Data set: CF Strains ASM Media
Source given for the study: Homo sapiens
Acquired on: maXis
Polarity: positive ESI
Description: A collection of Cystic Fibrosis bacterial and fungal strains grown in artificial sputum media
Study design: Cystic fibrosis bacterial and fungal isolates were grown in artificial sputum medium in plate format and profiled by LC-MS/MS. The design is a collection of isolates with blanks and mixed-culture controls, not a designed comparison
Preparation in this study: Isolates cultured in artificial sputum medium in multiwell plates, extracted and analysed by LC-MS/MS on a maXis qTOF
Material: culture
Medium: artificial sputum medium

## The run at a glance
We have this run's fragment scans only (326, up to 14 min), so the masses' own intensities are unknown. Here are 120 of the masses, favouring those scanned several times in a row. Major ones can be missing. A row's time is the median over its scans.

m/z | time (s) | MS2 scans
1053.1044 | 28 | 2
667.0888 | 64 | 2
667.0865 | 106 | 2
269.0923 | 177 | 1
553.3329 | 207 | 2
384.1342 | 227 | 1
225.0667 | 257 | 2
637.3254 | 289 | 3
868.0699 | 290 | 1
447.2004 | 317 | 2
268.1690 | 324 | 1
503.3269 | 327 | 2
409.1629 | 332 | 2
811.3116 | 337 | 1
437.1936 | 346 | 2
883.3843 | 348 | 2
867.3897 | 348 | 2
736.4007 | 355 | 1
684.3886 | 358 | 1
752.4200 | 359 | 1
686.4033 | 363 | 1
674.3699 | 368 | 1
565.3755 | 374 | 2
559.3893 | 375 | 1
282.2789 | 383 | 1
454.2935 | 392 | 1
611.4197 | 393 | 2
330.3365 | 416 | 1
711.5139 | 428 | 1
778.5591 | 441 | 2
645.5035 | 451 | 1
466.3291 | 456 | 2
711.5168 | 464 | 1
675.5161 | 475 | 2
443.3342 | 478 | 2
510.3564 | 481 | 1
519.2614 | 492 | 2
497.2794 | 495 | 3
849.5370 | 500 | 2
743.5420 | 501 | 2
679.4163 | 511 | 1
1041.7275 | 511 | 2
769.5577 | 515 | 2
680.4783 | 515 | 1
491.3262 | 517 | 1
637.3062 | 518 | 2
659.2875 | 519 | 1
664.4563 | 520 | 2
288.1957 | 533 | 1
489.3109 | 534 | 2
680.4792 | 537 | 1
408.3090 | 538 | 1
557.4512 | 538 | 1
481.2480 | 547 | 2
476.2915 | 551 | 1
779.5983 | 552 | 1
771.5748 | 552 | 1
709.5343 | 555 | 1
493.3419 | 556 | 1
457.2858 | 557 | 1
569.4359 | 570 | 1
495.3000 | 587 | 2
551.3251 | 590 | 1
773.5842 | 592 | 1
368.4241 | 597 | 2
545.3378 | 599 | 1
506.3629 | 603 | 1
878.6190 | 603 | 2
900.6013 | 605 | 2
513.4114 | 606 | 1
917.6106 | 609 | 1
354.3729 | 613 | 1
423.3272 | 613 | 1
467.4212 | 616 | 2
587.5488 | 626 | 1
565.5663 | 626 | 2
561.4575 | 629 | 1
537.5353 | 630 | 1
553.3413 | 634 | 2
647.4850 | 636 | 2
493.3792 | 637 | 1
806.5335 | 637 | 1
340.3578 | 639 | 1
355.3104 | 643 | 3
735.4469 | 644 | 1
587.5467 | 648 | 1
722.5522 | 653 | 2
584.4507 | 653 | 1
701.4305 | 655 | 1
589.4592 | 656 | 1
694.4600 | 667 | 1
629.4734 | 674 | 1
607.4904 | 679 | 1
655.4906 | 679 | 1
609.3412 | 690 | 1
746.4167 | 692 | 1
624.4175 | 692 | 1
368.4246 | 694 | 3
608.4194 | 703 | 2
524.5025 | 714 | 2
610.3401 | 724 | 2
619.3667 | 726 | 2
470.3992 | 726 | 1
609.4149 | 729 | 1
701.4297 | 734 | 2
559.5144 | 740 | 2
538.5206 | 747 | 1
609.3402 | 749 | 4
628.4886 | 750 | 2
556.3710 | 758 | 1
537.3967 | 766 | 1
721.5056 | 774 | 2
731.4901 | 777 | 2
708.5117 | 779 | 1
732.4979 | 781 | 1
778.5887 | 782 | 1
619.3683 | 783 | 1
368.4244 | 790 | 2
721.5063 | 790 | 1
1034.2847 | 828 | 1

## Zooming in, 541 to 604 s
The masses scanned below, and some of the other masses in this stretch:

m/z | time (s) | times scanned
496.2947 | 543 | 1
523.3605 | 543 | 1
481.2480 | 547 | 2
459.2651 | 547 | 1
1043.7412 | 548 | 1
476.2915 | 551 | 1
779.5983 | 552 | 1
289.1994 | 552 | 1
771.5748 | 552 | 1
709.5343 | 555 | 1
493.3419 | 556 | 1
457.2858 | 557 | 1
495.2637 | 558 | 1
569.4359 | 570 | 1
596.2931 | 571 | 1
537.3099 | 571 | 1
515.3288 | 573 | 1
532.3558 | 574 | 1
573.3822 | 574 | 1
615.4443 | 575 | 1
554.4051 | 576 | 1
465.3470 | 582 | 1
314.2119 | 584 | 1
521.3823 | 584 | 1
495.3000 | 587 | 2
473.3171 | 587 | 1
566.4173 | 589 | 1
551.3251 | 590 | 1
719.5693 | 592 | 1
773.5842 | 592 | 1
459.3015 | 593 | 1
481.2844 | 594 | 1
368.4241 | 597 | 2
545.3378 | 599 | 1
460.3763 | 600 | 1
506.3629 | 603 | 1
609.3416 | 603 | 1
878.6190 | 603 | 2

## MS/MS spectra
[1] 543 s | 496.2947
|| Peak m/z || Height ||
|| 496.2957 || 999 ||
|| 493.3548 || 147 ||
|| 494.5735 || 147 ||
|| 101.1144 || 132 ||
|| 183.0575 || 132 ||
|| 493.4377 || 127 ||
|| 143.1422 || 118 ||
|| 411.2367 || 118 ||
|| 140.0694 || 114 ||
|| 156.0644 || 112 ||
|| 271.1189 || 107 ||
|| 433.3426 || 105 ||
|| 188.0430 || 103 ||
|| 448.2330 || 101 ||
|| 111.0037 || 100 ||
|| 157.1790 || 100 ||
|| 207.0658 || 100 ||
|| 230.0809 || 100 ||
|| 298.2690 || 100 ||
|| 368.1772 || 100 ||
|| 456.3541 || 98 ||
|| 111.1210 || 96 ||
Best ion formula, uncertain: C28H44NNaO3P+. This ion alone may not settle the call.

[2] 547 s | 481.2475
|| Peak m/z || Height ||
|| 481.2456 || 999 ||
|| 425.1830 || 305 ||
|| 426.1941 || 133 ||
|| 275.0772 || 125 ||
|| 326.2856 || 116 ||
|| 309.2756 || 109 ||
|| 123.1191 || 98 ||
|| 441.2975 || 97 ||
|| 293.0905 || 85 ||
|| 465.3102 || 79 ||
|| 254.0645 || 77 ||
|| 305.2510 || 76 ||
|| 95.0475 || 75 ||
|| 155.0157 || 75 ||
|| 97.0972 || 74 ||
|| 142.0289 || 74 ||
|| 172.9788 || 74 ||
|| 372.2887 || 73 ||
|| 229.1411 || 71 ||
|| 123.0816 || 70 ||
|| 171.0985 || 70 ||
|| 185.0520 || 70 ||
Neutral losses: C4H8 to 425.1830. Small ions: 123.0816 C8H11O+.

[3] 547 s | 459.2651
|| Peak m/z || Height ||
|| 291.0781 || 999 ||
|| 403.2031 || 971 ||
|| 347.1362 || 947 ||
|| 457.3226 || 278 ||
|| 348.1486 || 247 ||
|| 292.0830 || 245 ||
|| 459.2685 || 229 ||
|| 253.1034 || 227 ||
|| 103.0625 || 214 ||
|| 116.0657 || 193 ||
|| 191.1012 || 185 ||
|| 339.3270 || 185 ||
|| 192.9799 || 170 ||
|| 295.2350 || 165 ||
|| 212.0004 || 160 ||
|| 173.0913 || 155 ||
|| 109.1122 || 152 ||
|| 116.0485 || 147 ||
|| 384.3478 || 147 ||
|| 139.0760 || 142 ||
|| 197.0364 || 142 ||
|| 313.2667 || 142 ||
Neutral losses: C4H8 to 403.2031. Tentative formulas, best first: C29H35N2O3+, score 0.29.

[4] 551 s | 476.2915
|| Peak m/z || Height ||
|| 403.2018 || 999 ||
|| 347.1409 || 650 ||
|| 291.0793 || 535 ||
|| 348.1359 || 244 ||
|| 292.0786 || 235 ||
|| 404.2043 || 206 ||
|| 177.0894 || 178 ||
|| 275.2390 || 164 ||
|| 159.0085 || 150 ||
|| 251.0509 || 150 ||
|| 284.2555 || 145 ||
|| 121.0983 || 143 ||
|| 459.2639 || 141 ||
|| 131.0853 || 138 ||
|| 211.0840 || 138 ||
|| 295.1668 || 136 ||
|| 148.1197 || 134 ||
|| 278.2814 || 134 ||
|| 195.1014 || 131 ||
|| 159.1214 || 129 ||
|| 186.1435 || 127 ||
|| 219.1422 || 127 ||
Neutral losses: NH3 to 459.2639. Small ions: 131.0853 C10H11+. Tentative formulas, best first: C26H42N3O3S+, score 0.16.

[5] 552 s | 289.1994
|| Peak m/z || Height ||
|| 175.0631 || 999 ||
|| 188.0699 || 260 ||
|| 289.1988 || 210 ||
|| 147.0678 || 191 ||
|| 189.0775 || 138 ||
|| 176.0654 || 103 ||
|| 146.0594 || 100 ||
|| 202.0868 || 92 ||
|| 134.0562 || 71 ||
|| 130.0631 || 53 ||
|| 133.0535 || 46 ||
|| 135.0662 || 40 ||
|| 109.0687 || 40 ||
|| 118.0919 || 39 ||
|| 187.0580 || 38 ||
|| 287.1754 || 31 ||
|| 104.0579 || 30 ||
Best ion formula, uncertain: C18H26NO2+. The selected precursor is its M+1 isotope peak.

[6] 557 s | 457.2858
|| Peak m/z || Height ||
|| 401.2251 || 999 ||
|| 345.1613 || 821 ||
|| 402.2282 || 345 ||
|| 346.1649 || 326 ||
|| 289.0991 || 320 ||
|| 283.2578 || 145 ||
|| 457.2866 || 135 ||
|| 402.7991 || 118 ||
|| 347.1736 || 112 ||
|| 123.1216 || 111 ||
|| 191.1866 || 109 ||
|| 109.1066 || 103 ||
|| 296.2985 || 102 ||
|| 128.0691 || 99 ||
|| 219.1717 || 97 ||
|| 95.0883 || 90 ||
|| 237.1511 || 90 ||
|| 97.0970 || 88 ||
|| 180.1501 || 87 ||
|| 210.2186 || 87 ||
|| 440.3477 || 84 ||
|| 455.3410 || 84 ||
Neutral losses: C4H8 to 401.2251. Tentative formulas, best first: C30H37N2O2+, score 0.33.

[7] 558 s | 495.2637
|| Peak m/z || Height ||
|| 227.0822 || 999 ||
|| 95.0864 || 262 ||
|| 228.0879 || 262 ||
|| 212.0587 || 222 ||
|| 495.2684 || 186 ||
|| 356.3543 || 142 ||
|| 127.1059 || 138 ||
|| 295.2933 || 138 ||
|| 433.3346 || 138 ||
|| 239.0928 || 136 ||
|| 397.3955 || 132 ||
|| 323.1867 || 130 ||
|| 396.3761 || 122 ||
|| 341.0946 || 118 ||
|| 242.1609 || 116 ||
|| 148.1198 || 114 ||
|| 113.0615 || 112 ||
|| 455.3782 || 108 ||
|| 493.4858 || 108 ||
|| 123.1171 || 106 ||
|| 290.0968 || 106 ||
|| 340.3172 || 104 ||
Small ions: 123.1171 C9H15+, 95.0864 C7H11+.

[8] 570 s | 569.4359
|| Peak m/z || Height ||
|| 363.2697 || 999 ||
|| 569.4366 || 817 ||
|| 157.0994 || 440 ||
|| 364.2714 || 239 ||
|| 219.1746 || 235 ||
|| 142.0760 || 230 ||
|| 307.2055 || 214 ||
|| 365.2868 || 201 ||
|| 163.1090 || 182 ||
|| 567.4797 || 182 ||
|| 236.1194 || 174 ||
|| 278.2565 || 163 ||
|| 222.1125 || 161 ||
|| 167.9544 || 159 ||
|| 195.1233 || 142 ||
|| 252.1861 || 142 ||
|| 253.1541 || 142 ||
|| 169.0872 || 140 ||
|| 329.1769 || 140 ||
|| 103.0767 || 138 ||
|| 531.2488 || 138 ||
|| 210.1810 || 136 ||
Small ions: 103.0767 C5H11O2+.

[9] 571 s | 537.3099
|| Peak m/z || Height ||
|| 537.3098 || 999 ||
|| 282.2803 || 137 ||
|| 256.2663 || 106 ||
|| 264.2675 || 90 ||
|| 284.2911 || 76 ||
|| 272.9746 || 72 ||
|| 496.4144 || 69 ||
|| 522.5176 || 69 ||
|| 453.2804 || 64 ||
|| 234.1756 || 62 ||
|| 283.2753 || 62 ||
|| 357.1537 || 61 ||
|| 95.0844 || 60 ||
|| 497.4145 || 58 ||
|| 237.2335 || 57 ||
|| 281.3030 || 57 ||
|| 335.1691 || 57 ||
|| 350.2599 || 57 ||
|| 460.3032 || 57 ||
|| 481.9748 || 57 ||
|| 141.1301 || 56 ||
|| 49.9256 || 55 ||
Best ion formula, uncertain: C31H47NaO4P+. This ion alone may not settle the call.

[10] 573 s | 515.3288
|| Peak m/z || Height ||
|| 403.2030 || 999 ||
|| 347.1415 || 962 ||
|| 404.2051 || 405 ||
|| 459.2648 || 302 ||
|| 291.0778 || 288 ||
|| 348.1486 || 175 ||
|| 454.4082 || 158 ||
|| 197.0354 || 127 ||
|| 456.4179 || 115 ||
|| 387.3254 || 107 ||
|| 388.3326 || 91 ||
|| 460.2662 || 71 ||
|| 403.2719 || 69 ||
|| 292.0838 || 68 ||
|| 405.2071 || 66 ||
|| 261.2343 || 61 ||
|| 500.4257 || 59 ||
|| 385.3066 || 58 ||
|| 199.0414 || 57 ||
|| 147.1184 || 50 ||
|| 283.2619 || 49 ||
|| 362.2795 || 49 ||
C31H48O4P+; most likely C31H47O4P as [M+H]+. No structure assigned.
Fragment ions: 197.0354 C9H10O3P+ | 291.0778 C15H16O4P+ | 347.1415 C19H24O4P+ | 403.2030 C23H32O4P+ | 459.2648 C27H40O4P+ loss of C4H8
Ranked candidates for C31H47O4P [M+H]+: 0.06 CC(=O)CP(=O)(Oc1ccc(C(C)(C)C)cc1C(C)(C)C)Oc1ccc(C(C)(C)C)cc1C(C)(C)C (in silico) | 0.06 CC(C)(C)c1cc2c(c(C(C)(C)C)c1)OP(=O)(O)Oc1c(cc(C(C)(C)C)cc1C(C)(C)C)CCC2 | 0.88 none of these

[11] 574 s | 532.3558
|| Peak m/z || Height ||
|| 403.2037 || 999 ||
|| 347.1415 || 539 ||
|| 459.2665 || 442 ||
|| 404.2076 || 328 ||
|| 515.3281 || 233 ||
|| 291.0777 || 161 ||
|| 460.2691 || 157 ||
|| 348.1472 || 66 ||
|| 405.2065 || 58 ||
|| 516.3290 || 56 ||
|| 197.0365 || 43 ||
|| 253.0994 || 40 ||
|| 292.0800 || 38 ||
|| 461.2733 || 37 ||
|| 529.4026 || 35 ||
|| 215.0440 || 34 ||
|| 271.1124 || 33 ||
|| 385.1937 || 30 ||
Appears at about the same time as scan 10, and together they fit one molecule, C31H47O4P, as [M+H]+ there and [M+NH4]+ here. From this scan alone: Best ion formula, uncertain: C33H46N3O3+. This scan alone may not settle the call.
Fragment ions: 291.0777 C17H11N2O3+ | 347.1415 C21H19N2O3+ | 403.2037 C25H27N2O3+ | 459.2665 C29H35N2O3+ loss of C4H11N | 515.3281 C33H43N2O3+ loss of NH3

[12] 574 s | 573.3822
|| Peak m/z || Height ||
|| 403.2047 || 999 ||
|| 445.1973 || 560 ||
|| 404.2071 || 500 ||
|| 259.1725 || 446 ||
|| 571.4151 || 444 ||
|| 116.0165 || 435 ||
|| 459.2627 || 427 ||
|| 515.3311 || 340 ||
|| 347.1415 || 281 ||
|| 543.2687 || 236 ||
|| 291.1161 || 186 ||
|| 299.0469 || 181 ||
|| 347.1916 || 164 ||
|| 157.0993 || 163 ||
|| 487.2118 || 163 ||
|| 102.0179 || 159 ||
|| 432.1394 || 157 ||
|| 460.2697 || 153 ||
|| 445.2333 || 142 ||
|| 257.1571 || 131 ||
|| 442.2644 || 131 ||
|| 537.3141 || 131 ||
Small ions: 102.0179 C3H4NO3+.

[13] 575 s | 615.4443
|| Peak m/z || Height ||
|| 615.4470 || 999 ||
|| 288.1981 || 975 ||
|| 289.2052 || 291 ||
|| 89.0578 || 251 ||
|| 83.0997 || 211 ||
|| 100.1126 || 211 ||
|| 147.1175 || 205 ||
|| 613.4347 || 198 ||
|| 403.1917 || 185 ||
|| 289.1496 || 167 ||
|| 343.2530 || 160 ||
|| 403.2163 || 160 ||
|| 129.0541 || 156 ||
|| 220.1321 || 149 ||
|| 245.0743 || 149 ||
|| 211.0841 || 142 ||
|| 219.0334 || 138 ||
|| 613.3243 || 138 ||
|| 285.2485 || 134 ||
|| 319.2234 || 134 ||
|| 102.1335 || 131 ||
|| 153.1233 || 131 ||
Small ions: 147.1175 C11H15+, 100.1126 C6H14N+.

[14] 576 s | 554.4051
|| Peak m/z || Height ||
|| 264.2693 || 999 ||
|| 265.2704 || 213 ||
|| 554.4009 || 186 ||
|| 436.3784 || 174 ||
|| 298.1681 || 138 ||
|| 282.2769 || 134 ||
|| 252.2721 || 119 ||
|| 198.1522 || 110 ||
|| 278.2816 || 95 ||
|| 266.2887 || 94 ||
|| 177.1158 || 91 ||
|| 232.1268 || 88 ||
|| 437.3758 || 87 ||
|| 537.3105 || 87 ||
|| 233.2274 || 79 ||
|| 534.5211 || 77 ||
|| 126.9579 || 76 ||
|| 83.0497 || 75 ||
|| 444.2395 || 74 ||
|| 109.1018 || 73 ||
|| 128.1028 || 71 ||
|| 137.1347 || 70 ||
Small ions: 109.1018 C8H13+.

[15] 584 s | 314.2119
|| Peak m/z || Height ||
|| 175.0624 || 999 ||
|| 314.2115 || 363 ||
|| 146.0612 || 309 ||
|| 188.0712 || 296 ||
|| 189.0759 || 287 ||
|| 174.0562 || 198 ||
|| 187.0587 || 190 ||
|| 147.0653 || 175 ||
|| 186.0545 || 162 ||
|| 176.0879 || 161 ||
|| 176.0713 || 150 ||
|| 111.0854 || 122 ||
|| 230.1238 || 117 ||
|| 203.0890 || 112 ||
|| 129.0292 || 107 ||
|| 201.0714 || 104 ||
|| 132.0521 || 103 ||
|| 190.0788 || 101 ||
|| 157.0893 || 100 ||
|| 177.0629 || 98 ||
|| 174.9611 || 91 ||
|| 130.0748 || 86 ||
C20H28NO2+; most likely C20H27NO2 as [M+H]+. No structure assigned. Class: Quinolines and derivatives.
Fragment ions: 146.0612 C9H8NO+ | 174.0562 C10H8NO2+ | 176.0713 C10H10NO2+ | 186.0545 C11H8NO2+ | 188.0712 C11H10NO2+ | 314.2115 C20H28NO2+ (precursor)
Ranked candidates for C20H27NO2 [M+H]+: 0.10 1-hydroxy-2-[(Z)-undec-4-enyl]quinolin-4-one, CCCCCCC=CCCCc1cc(=O)c2ccccc2n1O | 0.90 none of these

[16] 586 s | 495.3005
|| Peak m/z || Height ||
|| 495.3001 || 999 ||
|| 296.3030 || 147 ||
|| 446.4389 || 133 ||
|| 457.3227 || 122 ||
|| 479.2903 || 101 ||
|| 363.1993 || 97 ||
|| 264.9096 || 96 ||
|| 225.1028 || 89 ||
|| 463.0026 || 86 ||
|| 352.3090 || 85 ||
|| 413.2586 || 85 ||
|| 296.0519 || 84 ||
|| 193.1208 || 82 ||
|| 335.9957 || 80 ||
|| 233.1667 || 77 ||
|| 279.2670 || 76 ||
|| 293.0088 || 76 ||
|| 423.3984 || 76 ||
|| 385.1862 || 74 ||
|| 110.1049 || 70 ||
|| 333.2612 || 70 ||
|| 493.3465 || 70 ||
Ion formula C29H45NaO3P+; adduct and structure open. This ion alone may not settle the call.

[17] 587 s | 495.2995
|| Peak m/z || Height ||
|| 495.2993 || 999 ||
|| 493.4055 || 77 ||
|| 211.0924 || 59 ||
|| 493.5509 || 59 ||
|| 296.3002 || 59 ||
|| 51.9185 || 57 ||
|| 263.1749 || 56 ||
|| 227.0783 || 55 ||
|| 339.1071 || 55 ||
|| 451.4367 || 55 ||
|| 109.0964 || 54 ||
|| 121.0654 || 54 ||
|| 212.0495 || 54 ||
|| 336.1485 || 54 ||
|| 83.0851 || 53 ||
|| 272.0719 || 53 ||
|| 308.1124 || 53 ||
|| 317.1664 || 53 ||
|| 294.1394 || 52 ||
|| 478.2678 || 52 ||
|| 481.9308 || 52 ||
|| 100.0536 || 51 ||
Ion formula C29H45NaO3P+; adduct and structure open. This ion alone may not settle the call.

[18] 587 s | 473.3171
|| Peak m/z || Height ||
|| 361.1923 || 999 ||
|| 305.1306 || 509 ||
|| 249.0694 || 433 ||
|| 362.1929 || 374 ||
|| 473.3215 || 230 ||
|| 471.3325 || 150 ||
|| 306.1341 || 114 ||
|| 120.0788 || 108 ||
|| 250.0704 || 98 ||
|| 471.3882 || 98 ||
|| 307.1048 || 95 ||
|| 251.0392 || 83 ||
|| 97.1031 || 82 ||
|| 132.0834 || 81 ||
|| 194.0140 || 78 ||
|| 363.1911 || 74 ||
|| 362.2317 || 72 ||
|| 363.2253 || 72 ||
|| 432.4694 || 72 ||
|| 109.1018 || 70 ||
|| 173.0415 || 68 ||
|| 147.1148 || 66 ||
C29H46O3P+; most likely C29H45O3P as [M+H]+. No structure assigned. Class: Benzene and substituted derivatives. This scan alone may not settle the call.
Fragment ions: 109.1018 C8H13+ | 305.1306 C17H22O3P+ | 361.1923 C21H30O3P+ | 473.3215 C29H46O3P+ (precursor)
Ranked candidates for C29H45O3P [M+H]+: 0.24 bis(2,4-ditert-butylphenyl) methyl phosphite, COP(Oc1ccc(C(C)(C)C)cc1C(C)(C)C)Oc1ccc(C(C)(C)C)cc1C(C)(C)C | 0.07 CC(C)(C)c1ccc(OP(C)(=O)Oc2ccc(C(C)(C)C)cc2C(C)(C)C)c(C(C)(C)C)c1 | 0.03 Cc1cc(C(C)(C)C)c(OP(O)Oc2ccc(C(C)(C)C)cc2C(C)(C)C)c(C(C)(C)C)c1 | 0.66 none of these

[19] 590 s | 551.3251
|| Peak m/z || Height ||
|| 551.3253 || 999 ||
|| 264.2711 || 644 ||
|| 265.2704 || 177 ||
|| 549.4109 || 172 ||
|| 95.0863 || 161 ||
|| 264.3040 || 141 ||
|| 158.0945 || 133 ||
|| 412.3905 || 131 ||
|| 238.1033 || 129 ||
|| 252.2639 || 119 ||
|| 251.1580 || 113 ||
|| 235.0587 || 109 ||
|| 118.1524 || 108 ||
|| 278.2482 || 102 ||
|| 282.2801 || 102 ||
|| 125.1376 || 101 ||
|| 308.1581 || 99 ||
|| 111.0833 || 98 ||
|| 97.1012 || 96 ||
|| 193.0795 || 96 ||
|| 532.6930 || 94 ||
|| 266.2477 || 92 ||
Small ions: 97.1012 C7H13+, 95.0863 C7H11+.

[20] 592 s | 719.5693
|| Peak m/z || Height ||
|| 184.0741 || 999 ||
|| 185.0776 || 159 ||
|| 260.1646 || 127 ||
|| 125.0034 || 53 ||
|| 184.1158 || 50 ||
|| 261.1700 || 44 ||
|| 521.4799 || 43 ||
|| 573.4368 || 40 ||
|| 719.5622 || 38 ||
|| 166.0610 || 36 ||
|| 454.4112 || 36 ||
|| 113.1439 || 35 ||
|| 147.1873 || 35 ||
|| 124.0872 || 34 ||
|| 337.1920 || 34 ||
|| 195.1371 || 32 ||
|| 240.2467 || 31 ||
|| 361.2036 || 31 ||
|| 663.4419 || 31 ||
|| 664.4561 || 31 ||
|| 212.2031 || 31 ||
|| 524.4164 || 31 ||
Likely the lipid SM 34:1;O3 (C39H79N2O7P, [M+H]+).
Fragment ions: 184.0741 C5H15NO4P+ | 260.1646 C16H22NO2+ | 719.5622 C39H80N2O7P+ (precursor)

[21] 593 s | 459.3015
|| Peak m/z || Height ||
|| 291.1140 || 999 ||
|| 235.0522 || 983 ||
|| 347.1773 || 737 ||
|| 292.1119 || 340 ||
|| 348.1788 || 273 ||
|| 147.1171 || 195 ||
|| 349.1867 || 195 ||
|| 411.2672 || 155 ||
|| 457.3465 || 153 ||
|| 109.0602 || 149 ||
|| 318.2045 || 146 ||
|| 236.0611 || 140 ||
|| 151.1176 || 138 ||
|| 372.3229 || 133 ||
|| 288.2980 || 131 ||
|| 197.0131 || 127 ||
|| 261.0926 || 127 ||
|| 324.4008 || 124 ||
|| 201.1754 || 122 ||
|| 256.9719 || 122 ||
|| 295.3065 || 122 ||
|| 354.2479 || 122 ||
Ion formula C28H44O3P+; adduct and structure open. This scan alone may not settle the call.

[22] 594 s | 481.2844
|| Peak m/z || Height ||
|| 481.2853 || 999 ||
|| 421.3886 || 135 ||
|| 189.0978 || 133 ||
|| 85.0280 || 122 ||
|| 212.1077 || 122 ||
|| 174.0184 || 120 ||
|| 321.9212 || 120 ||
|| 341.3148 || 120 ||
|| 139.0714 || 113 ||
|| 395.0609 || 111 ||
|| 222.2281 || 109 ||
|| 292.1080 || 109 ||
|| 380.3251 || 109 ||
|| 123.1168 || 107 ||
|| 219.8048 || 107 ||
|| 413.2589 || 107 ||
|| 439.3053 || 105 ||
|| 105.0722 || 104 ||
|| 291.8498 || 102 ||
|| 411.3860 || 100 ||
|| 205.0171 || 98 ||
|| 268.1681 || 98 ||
Best ion formula, uncertain: C30H38N2NaO2+. This ion alone may not settle the call.

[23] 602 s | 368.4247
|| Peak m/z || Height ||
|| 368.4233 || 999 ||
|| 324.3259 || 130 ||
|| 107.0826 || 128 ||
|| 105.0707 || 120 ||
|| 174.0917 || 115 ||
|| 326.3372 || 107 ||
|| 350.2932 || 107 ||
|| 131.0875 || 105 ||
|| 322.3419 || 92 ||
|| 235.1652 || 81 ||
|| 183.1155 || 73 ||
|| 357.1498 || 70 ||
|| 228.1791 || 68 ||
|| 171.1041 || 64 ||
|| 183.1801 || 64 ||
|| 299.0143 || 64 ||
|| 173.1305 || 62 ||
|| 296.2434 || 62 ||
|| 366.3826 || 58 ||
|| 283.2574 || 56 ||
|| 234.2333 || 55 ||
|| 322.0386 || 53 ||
Best ion formula, uncertain: C25H54N+. This scan alone may not settle the call.

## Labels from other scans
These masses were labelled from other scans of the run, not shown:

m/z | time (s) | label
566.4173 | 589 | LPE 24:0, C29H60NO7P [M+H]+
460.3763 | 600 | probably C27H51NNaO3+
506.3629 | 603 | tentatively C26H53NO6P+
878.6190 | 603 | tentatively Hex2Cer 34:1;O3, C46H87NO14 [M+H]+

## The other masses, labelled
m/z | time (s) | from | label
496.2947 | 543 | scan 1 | tentatively C28H44NNaO3P+
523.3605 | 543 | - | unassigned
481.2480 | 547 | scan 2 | unassigned
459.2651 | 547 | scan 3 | unassigned
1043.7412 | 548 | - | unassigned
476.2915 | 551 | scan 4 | unassigned
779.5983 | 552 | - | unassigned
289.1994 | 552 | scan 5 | perhaps an isotope peak of C18H26NO2+
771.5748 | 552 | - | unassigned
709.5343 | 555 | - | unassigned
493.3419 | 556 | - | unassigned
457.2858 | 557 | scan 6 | unassigned
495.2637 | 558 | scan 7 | unassigned
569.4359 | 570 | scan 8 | unassigned
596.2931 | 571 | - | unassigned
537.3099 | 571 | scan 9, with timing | probably [M+Na]+ of the molecule that gives 515.3288 (C31H47O4P)
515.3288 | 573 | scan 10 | probably C31H47O4P [M+H]+
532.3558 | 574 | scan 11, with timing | tentatively C33H46N3O3+, though it may just be [M+NH4]+ of the molecule that gives 515.3288 (C31H47O4P)
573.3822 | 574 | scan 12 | unassigned
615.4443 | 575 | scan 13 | unassigned
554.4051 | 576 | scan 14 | unassigned
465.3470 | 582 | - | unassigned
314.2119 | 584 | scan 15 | probably C20H27NO2 [M+H]+
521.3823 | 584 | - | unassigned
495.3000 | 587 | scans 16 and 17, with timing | probably [M+Na]+ of the molecule that gives 473.3171 (C29H45O3P)
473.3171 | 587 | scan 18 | probably C29H45O3P [M+H]+
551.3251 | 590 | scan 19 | unassigned
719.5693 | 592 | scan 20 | likely SM 34:1;O3, C39H79N2O7P [M+H]+
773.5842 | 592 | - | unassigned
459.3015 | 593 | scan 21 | probably C28H44O3P+
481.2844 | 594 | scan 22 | tentatively C30H38N2NaO2+
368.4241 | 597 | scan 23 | tentatively C25H54N+
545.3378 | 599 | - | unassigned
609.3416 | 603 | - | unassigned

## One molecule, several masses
- At 573 s, 2 masses probably come from one molecule, C31H47O4P: 515.3288 [M+H]+ and 537.3099 [M+Na]+.
- At 587 s, 2 masses probably come from one molecule, C29H45O3P: 473.3171 [M+H]+ and 495.3000 [M+Na]+.